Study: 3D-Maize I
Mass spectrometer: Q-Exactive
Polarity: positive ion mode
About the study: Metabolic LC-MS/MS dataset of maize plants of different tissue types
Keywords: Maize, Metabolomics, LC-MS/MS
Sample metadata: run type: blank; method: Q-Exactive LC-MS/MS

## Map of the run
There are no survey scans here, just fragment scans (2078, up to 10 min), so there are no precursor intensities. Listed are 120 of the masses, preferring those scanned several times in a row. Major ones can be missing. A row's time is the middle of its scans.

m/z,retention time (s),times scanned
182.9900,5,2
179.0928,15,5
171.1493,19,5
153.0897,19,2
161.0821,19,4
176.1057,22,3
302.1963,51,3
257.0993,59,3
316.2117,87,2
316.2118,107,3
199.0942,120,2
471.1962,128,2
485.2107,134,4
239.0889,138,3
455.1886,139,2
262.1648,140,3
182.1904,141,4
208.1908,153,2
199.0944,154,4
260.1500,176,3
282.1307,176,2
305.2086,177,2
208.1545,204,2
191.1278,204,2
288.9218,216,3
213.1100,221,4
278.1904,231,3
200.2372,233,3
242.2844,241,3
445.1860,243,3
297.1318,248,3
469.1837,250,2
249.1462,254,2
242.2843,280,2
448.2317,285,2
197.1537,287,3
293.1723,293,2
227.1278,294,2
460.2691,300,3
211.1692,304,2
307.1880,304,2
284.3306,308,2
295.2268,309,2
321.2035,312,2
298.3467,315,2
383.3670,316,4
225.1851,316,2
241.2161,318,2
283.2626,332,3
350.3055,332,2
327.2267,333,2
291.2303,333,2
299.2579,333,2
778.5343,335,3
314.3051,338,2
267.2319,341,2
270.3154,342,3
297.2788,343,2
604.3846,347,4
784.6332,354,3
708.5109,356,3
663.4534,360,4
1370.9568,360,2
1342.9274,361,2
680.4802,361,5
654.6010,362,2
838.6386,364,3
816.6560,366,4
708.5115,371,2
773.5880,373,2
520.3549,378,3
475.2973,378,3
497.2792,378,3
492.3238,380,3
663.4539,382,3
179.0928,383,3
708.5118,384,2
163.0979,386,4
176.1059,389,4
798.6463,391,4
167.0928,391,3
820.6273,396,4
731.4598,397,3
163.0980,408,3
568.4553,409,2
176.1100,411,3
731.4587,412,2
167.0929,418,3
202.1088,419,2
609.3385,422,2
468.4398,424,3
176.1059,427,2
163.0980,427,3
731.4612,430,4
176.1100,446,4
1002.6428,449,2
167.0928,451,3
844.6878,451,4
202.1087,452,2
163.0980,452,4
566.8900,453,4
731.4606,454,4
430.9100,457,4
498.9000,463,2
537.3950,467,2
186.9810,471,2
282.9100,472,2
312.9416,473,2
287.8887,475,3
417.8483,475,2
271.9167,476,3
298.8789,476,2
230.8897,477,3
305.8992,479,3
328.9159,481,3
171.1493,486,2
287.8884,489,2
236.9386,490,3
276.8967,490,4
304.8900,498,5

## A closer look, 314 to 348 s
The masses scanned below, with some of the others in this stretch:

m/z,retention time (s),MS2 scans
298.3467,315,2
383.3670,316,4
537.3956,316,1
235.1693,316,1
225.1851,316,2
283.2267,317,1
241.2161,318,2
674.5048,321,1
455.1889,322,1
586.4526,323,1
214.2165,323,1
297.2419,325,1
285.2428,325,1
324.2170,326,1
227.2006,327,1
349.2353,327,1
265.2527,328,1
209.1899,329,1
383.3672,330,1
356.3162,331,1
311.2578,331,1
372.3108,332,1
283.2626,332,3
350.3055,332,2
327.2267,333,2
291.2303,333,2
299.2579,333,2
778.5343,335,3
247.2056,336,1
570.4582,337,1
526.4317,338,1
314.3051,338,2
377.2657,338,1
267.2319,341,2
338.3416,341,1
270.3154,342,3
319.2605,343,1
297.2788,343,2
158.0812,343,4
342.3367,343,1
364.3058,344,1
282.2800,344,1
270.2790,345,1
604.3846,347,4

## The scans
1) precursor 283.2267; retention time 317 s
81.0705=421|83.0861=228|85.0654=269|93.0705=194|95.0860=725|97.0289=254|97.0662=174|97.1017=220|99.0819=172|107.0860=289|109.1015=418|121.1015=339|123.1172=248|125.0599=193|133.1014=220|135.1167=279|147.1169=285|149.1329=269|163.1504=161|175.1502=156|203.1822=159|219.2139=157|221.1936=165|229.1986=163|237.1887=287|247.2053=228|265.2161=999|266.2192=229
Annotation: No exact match. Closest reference: FA 18:2;O ([M+H]+ 297.2424), shifted by -14.0157 (-CH2). Formula C17H30O3, [M+H]+. Treat the relationship as a lead only.
Peaks: 81.0705: C6H9+; 83.0861: C6H11+; 85.0654: C5H9O+ (loss of C12H22O2); 93.0705: C7H9+ (loss of C10H22O3); 95.0860: C7H11+ (loss of C10H20O3); 97.1017: C7H13+ (loss of C10H18O3); 107.0860: C8H11+ (loss of C9H20O3); 109.1015: C8H13+ (loss of C9H18O3); 121.1015: C9H13+ (loss of C8H18O3); 123.1172: C9H15+ (loss of C8H16O3); 133.1014: C10H13+; 135.1167: C10H15+ (loss of C7H16O3); 147.1169: C11H15+; 149.1329: C11H17+ (loss of C6H14O3); 247.2053: C17H27O+ (loss of 2 H2O); 265.2161: C17H29O2+ (loss of H2O)

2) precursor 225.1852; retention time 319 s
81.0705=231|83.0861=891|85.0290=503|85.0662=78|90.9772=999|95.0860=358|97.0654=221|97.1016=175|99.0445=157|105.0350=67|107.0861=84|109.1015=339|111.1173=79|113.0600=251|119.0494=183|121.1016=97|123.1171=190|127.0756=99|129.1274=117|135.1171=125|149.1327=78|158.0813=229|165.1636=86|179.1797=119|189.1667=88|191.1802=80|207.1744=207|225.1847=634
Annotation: The ion is C14H25O2+.
Peaks: 81.0705: C6H9+ (loss of C8H16O2); 83.0861: C6H11+ (loss of C8H14O2); 85.0290: C4H5O2+ (loss of C10H20); 95.0860: C7H11+ (loss of C7H14O2); 97.0654: C6H9O+ (loss of C8H16O); 97.1016: C7H13+ (loss of C7H12O2); 99.0445: C5H7O2+ (loss of C9H18); 107.0861: C8H11+ (loss of C6H14O2); 109.1015: C8H13+ (loss of C6H12O2); 111.1173: C8H15+ (loss of C6H10O2); 113.0600: C6H9O2+ (loss of C8H16); 121.1016: C9H13+ (loss of C5H12O2); 123.1171: C9H15+ (loss of C5H10O2); 127.0756: C7H11O2+ (loss of C7H14); 129.1274: C8H17O+ (loss of C6H8O); 135.1171: C10H15+ (loss of C4H10O2); 149.1327: C11H17+ (loss of C3H8O2); 165.1636: C12H21+ (loss of C2H4O2); 179.1797: C13H23+ (loss of CH2O2); 207.1744: C14H23O+ (loss of H2O); 225.1847: precursor

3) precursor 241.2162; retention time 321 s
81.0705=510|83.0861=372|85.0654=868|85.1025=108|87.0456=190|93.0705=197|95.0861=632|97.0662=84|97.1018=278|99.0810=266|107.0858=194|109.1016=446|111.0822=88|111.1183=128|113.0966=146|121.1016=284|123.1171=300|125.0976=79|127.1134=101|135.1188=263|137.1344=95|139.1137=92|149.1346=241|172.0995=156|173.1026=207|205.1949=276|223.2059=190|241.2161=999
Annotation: Ion C15H29O2+, likely [M+H]+ of C15H28O2; structure open.
Peaks: 81.0705: C6H9+ (loss of C9H20O2); 83.0861: C6H11+ (loss of C9H18O2); 85.0654: C5H9O+ (loss of C10H20O); 93.0705: C7H9+; 95.0861: C7H11+ (loss of C8H18O2); 97.0662: C6H9O+ (loss of C9H20O); 97.1018: C7H13+ (loss of C8H16O2); 99.0810: C6H11O+ (loss of C9H18O); 107.0858: C8H11+; 109.1016: C8H13+ (loss of C7H16O2); 111.1183: C8H15+ (loss of C7H14O2); 113.0966: C7H13O+ (loss of C8H16O); 121.1016: C9H13+; 123.1171: C9H15+ (loss of C6H14O2); 125.0976: C8H13O+ (loss of C7H16O); 205.1949: C15H25+ (loss of 2 H2O); 223.2059: C15H27O+ (loss of H2O); 241.2161: precursor

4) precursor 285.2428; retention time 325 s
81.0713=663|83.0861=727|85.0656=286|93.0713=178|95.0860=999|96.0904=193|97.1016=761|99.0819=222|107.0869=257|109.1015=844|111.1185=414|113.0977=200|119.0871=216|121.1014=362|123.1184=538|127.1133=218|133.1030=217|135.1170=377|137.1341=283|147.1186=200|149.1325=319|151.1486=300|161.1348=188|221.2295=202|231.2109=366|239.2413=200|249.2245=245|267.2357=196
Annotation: The ion is C17H33O3+.
Peaks: 83.0861: C6H11+; 85.0656: C5H9O+; 95.0860: C7H11+ (loss of C10H22O3); 97.1016: C7H13+ (loss of C10H20O3); 107.0869: C8H11+; 109.1015: C8H13+ (loss of C9H20O3); 121.1014: C9H13+; 135.1170: C10H15+; 149.1325: C11H17+; 151.1486: C11H19+ (loss of C6H14O3); 231.2109: C17H27+ (loss of 3 H2O)

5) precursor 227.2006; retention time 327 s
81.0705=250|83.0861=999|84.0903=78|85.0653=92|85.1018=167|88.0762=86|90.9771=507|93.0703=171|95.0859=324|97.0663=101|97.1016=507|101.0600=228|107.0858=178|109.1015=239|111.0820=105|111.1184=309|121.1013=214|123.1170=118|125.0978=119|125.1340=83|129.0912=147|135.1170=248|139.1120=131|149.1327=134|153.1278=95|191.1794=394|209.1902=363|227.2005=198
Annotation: Ion C14H27O2+, likely [M+H]+ of C14H26O2; structure open.
Peaks: 81.0705: C6H9+ (loss of C8H18O2); 83.0861: C6H11+ (loss of C8H16O2); 85.0653: C5H9O+ (loss of C9H18O); 85.1018: C6H13+ (loss of C8H14O2); 93.0703: C7H9+; 95.0859: C7H11+ (loss of C7H16O2); 97.1016: C7H13+ (loss of C7H14O2); 101.0600: C5H9O2+ (loss of C9H18); 107.0858: C8H11+; 109.1015: C8H13+ (loss of C6H14O2); 121.1013: C9H13+; 123.1170: C9H15+ (loss of C5H12O2); 129.0912: C7H13O2+ (loss of C7H14); 139.1120: C9H15O+ (loss of C5H12O); 149.1327: C11H17+; 153.1278: C10H17O+ (loss of C4H10O); 191.1794: C14H23+ (loss of 2 H2O); 209.1902: C14H25O+ (loss of H2O); 227.2005: precursor
Ranked candidates: delta-Tetradecalactone, CCCCCCCCCC1CCCC(=O)O1 as [M+H]+, p=0.25; gamma-Tetradecalactone, CCCCCCCCCCC1CCC(=O)O1 as [M+H]+, p=0.07; hydroxytetradecanoate, CCCCCCCCCCCC(O)CC(=O)O as [M+H-H2O]+, p=0.06; something else, p=0.62

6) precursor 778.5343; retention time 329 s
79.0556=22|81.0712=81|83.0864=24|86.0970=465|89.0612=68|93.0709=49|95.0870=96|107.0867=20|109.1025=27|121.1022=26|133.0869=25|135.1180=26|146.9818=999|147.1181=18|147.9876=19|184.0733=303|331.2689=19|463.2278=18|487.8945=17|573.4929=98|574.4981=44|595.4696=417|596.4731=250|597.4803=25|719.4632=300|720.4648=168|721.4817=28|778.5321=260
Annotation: Tentative composition C44H77NO8P+.
Peaks: 81.0712: C6H9+; 86.0970: C5H12N+; 93.0709: C7H9+; 184.0733: C5H15NO4P+; 719.4632: C41H68O8P+ (loss of C3H9N); 720.4648: C40H67NO8P+ (loss of C4H10); 778.5321: precursor

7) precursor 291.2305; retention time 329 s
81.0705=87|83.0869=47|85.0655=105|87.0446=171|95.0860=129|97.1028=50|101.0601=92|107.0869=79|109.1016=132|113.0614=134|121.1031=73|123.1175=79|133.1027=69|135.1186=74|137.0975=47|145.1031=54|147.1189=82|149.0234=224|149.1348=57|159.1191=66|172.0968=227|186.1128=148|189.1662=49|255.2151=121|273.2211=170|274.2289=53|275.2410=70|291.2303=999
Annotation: Mass differences fit H2O to 273.2211. Low-mass fragments fit 123.1175 C9H15+, 109.1016 C8H13+, 95.0860 C7H11+, 87.0446 C4H7O2+, 85.0655 C5H9O+, 81.0705 C6H9+.

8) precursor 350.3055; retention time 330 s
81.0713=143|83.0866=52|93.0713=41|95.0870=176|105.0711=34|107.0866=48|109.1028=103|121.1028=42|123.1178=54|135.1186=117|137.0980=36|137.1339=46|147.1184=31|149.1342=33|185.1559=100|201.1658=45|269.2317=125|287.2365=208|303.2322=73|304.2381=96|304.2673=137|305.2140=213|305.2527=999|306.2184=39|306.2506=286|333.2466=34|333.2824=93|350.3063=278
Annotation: Ion C22H40NO2+, likely [M+NH4]+ of C22H36O2; structure open. Much of the strong signal is not assigned to this ion.

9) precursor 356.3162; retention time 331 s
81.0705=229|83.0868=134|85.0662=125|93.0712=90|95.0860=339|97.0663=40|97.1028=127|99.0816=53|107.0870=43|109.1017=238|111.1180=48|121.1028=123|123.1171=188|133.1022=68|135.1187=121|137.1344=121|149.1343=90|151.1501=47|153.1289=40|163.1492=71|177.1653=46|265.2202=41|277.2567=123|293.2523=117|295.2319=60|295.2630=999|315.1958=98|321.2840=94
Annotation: The ion is C21H42NO3+.
Peaks: 81.0705: C6H9+; 83.0868: C6H11+; 93.0712: C7H9+; 95.0860: C7H11+; 99.0816: C6H11O+; 109.1017: C8H13+; 111.1180: C8H15+; 123.1171: C9H15+; 133.1022: C10H13+; 163.1492: C12H19+; 177.1653: C13H21+; 295.2630: C19H35O2+ (loss of C2H7NO)

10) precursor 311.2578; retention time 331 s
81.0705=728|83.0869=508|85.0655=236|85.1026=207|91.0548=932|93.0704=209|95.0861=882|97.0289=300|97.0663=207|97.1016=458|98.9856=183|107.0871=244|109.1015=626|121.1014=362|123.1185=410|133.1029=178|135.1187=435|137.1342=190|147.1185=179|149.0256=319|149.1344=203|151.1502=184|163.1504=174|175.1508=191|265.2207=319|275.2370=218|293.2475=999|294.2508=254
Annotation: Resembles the [M+H]+ spectrum of FA 20:2 (m/z 309.2788); the precursor differs by +O -CH2. That gives C19H34O3 ([M+H]+). The link is tentative.
Peaks: 81.0705: C6H9+; 85.0655: C5H9O+; 91.0548: C7H7+; 93.0704: C7H9+; 95.0861: C7H11+; 97.1016: C7H13+; 109.1015: C8H13+; 121.1014: C9H13+ (loss of C10H22O3); 275.2370: C19H31O+ (loss of 2 H2O); 293.2475: C19H33O2+ (loss of H2O)

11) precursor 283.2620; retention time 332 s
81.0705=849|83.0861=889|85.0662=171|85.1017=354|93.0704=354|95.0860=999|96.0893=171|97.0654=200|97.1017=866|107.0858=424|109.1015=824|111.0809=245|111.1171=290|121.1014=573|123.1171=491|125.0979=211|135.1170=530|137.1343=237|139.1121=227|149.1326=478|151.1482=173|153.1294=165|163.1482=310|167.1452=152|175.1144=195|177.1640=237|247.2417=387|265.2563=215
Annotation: The ion is C18H35O2+.
Peaks: 81.0705: C6H9+; 83.0861: C6H11+; 85.1017: C6H13+ (loss of C12H22O2); 93.0704: C7H9+; 95.0860: C7H11+ (loss of C11H24O2); 97.0654: C6H9O+ (loss of C12H26O); 97.1017: C7H13+ (loss of C11H22O2); 107.0858: C8H11+; 109.1015: C8H13+ (loss of C10H22O2); 111.0809: C7H11O+ (loss of C11H24O); 111.1171: C8H15+ (loss of C10H20O2); 121.1014: C9H13+; 123.1171: C9H15+ (loss of C9H20O2); 135.1170: C10H15+; 139.1121: C9H15O+ (loss of C9H20O); 149.1326: C11H17+; 151.1482: C11H19+ (loss of C7H16O2); 247.2417: C18H31+ (loss of 2 H2O)

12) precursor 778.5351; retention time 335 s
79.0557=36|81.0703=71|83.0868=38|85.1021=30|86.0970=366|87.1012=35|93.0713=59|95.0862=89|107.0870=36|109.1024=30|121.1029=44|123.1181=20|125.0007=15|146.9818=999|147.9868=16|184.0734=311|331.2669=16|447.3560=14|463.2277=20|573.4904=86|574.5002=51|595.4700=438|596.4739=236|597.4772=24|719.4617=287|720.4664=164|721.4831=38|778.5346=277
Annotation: Ion C42H78NNaO8P+, likely [M+Na]+ of C42H78NO8P; structure open.
Peaks: 81.0703: C6H9+; 86.0970: C5H12N+; 95.0862: C7H11+; 146.9818: C2H5NaO4P+; 719.4617: C39H69NaO8P+ (loss of C3H9N); 778.5346: precursor

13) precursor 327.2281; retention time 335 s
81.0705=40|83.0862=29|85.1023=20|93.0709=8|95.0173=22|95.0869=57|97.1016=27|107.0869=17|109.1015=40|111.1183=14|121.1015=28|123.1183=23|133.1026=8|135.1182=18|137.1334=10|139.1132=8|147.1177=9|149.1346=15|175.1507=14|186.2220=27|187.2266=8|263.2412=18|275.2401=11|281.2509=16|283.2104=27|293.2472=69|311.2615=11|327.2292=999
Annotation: Low-mass fragments fit 147.1177 C11H15+, 139.1132 C9H15O+, 137.1334 C10H17+, 135.1182 C10H15+, 133.1026 C10H13+, 123.1183 C9H15+, 121.1015 C9H13+, 111.1183 C8H15+, 109.1015 C8H13+, 107.0869 C8H11+, 97.1016 C7H13+, 93.0709 C7H9+, 85.1023 C6H13+, 83.0862 C6H11+, 81.0705 C6H9+.

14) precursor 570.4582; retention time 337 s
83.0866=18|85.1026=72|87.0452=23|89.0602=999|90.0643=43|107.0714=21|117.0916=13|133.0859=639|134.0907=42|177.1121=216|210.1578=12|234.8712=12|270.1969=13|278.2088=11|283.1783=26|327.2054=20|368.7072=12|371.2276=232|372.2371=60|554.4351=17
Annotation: Ion C29H64NO9+, likely [M+NH4]+ of C29H60O9; structure open.
Peaks: 89.0602: C4H9O2+; 133.0859: C6H13O3+; 177.1121: C8H17O4+; 371.2276: C16H35O9+ (loss of C13H29N)
Ranked candidates for C29H60O9 [M+NH4]+: CCCCCCCCCCCC(C)OCCOCCOCCOCCOCCOCCOCCOCCO, p=0.26; CCCCCCCCCCCCCOCCOCCOCCOCCOCCOCCOCCOCCO, p=0.14; CCCCCCCCCCC(CC)OCCOCCOCCOCCOCCOCCOCCOCCO (in silico), p=0.04; CCCCCCC(CCCCCC)OCCOCCOCCOCCOCCOCCOCCOCCO (in silico), p=0.03; something else, p=0.53

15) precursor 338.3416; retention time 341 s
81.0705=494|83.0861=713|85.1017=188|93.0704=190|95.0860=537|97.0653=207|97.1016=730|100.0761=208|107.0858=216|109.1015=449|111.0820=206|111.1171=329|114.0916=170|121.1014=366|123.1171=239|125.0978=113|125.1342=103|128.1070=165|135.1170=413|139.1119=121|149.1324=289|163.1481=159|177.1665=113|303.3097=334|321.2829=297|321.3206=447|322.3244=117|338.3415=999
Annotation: The ion is C22H44NO+.
Peaks: 81.0705: C6H9+; 83.0861: C6H11+; 85.1017: C6H13+; 93.0704: C7H9+; 95.0860: C7H11+; 97.0653: C6H9O+; 97.1016: C7H13+; 100.0761: C5H10NO+; 107.0858: C8H11+; 109.1015: C8H13+; 111.1171: C8H15+; 114.0916: C6H12NO+; 121.1014: C9H13+; 123.1171: C9H15+; 128.1070: C7H14NO+; 135.1170: C10H15+; 139.1119: C9H15O+ (loss of C13H29N); 149.1324: C11H17+; 163.1481: C12H19+; 338.3415: precursor

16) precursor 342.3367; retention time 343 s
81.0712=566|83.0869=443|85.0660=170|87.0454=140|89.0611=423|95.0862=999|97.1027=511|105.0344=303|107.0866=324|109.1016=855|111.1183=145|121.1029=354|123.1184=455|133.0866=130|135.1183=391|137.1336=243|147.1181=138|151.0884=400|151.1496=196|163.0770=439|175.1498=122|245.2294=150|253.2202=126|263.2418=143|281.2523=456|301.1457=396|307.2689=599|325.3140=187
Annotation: Ion C21H44NO2+, likely [M+NH4]+ of C21H40O2; structure open.
Peaks: 81.0712: C6H9+; 83.0869: C6H11+; 85.0660: C5H9O+; 87.0454: C4H7O2+; 95.0862: C7H11+; 107.0866: C8H11+; 109.1016: C8H13+; 111.1183: C8H15+; 135.1183: C10H15+; 137.1336: C10H17+; 147.1181: C11H15+; 151.1496: C11H19+; 175.1498: C13H19+

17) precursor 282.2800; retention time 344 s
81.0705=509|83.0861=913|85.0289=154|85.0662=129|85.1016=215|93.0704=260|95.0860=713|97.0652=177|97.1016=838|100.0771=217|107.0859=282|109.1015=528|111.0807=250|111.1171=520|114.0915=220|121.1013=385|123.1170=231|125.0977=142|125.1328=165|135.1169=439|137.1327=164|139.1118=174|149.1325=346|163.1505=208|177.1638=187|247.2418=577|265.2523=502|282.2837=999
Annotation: C18H35NO, [M+H]+: FA 18:1 amide or an isomer (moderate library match). Double-bond position and branching are not determined.
Peaks: 81.0705: C6H9+; 83.0861: C6H11+ (loss of C12H25NO); 85.1016: C6H13+ (loss of C12H23NO); 93.0704: C7H9+; 95.0860: C7H11+ (loss of C11H25NO); 97.1016: C7H13+ (loss of C11H23NO); 107.0859: C8H11+; 109.1015: C8H13+ (loss of C10H23NO); 111.1171: C8H15+ (loss of C10H21NO); 114.0915: C6H12NO+ (loss of C12H24); 121.1013: C9H13+; 123.1170: C9H15+ (loss of C9H21NO); 135.1169: C10H15+; 137.1327: C10H17+ (loss of C8H19NO); 139.1118: C9H15O+ (loss of C9H21N); 149.1325: C11H17+; 247.2418: C18H31+ (loss of H2O + NH3); 265.2523: C18H33O+ (loss of NH3)

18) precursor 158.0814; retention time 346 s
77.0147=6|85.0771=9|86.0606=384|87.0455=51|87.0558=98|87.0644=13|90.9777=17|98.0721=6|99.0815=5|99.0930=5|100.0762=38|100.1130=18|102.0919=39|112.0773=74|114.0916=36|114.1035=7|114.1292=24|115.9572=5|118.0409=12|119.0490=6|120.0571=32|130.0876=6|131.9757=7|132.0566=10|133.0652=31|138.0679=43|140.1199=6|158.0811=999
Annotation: Tentative composition C7H12NO3+. This spectrum alone may not be enough to confirm it.
Peaks: 86.0606: C4H8NO+ (loss of C3H4O2); 100.0762: C5H10NO+ (loss of C2H2O2); 102.0919: C5H12NO+ (loss of C2O2); 114.0916: C6H12NO+ (loss of CO2); 158.0811: precursor

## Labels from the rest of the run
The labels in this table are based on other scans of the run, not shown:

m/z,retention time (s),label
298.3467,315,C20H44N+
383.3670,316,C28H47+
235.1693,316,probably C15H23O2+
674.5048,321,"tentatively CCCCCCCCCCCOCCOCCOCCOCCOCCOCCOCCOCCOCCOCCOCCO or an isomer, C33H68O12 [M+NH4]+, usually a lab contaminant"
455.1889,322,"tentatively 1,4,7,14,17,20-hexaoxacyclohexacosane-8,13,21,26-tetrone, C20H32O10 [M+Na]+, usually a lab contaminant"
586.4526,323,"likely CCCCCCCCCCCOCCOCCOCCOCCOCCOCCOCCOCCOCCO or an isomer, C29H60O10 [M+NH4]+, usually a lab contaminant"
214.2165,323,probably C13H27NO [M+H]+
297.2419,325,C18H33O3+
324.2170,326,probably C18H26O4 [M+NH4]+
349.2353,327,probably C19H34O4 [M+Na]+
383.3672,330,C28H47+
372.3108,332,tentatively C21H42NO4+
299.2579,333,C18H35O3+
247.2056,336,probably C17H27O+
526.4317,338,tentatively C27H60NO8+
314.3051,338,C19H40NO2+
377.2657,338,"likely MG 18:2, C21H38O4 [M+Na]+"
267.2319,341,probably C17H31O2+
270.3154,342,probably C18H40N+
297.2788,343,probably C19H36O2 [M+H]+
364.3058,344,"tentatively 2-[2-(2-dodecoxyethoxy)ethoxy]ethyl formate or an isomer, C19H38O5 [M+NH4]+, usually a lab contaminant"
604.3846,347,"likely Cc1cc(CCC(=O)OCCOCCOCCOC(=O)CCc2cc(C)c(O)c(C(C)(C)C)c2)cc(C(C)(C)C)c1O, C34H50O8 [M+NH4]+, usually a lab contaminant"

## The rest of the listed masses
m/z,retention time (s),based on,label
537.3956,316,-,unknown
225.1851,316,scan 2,C14H25O2+
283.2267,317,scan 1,probably C17H30O3 [M+H]+
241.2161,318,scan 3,probably C15H28O2 [M+H]+
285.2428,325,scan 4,C17H33O3+
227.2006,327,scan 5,probably C14H26O2 [M+H]+
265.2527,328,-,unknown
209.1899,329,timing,probably [M+H-H2O]+ of the molecule that gives 227.2006 (C14H26O2)
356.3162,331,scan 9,C21H42NO3+
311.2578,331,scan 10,probably C19H34O3 [M+H]+
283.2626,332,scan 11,C18H35O2+
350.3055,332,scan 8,probably C22H36O2 [M+NH4]+ (the spectrum may be mixed)
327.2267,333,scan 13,unknown
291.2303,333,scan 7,unknown
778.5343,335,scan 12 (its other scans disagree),probably C42H78NO8P [M+Na]+
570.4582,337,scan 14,probably C29H60O9 [M+NH4]+
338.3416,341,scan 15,C22H44NO+
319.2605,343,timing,probably [M+Na]+ of the molecule that gives 297.2788 (C19H36O2)
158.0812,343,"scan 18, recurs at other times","tentatively C7H12NO3+ (perhaps background, or a peak's tail)"
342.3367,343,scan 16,probably C21H40O2 [M+NH4]+
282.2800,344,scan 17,"tentatively FA 18:1 amide or an isomer, C18H35NO [M+H]+, usually a lab contaminant"
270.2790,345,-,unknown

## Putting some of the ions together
- At 327 s, 2 masses probably come from one molecule, C14H26O2: 227.2006 [M+H]+ and 209.1899 [M+H-H2O]+.
- At 343 s, 2 masses probably come from one molecule, C19H36O2: 297.2788 [M+H]+ and 319.2605 [M+Na]+.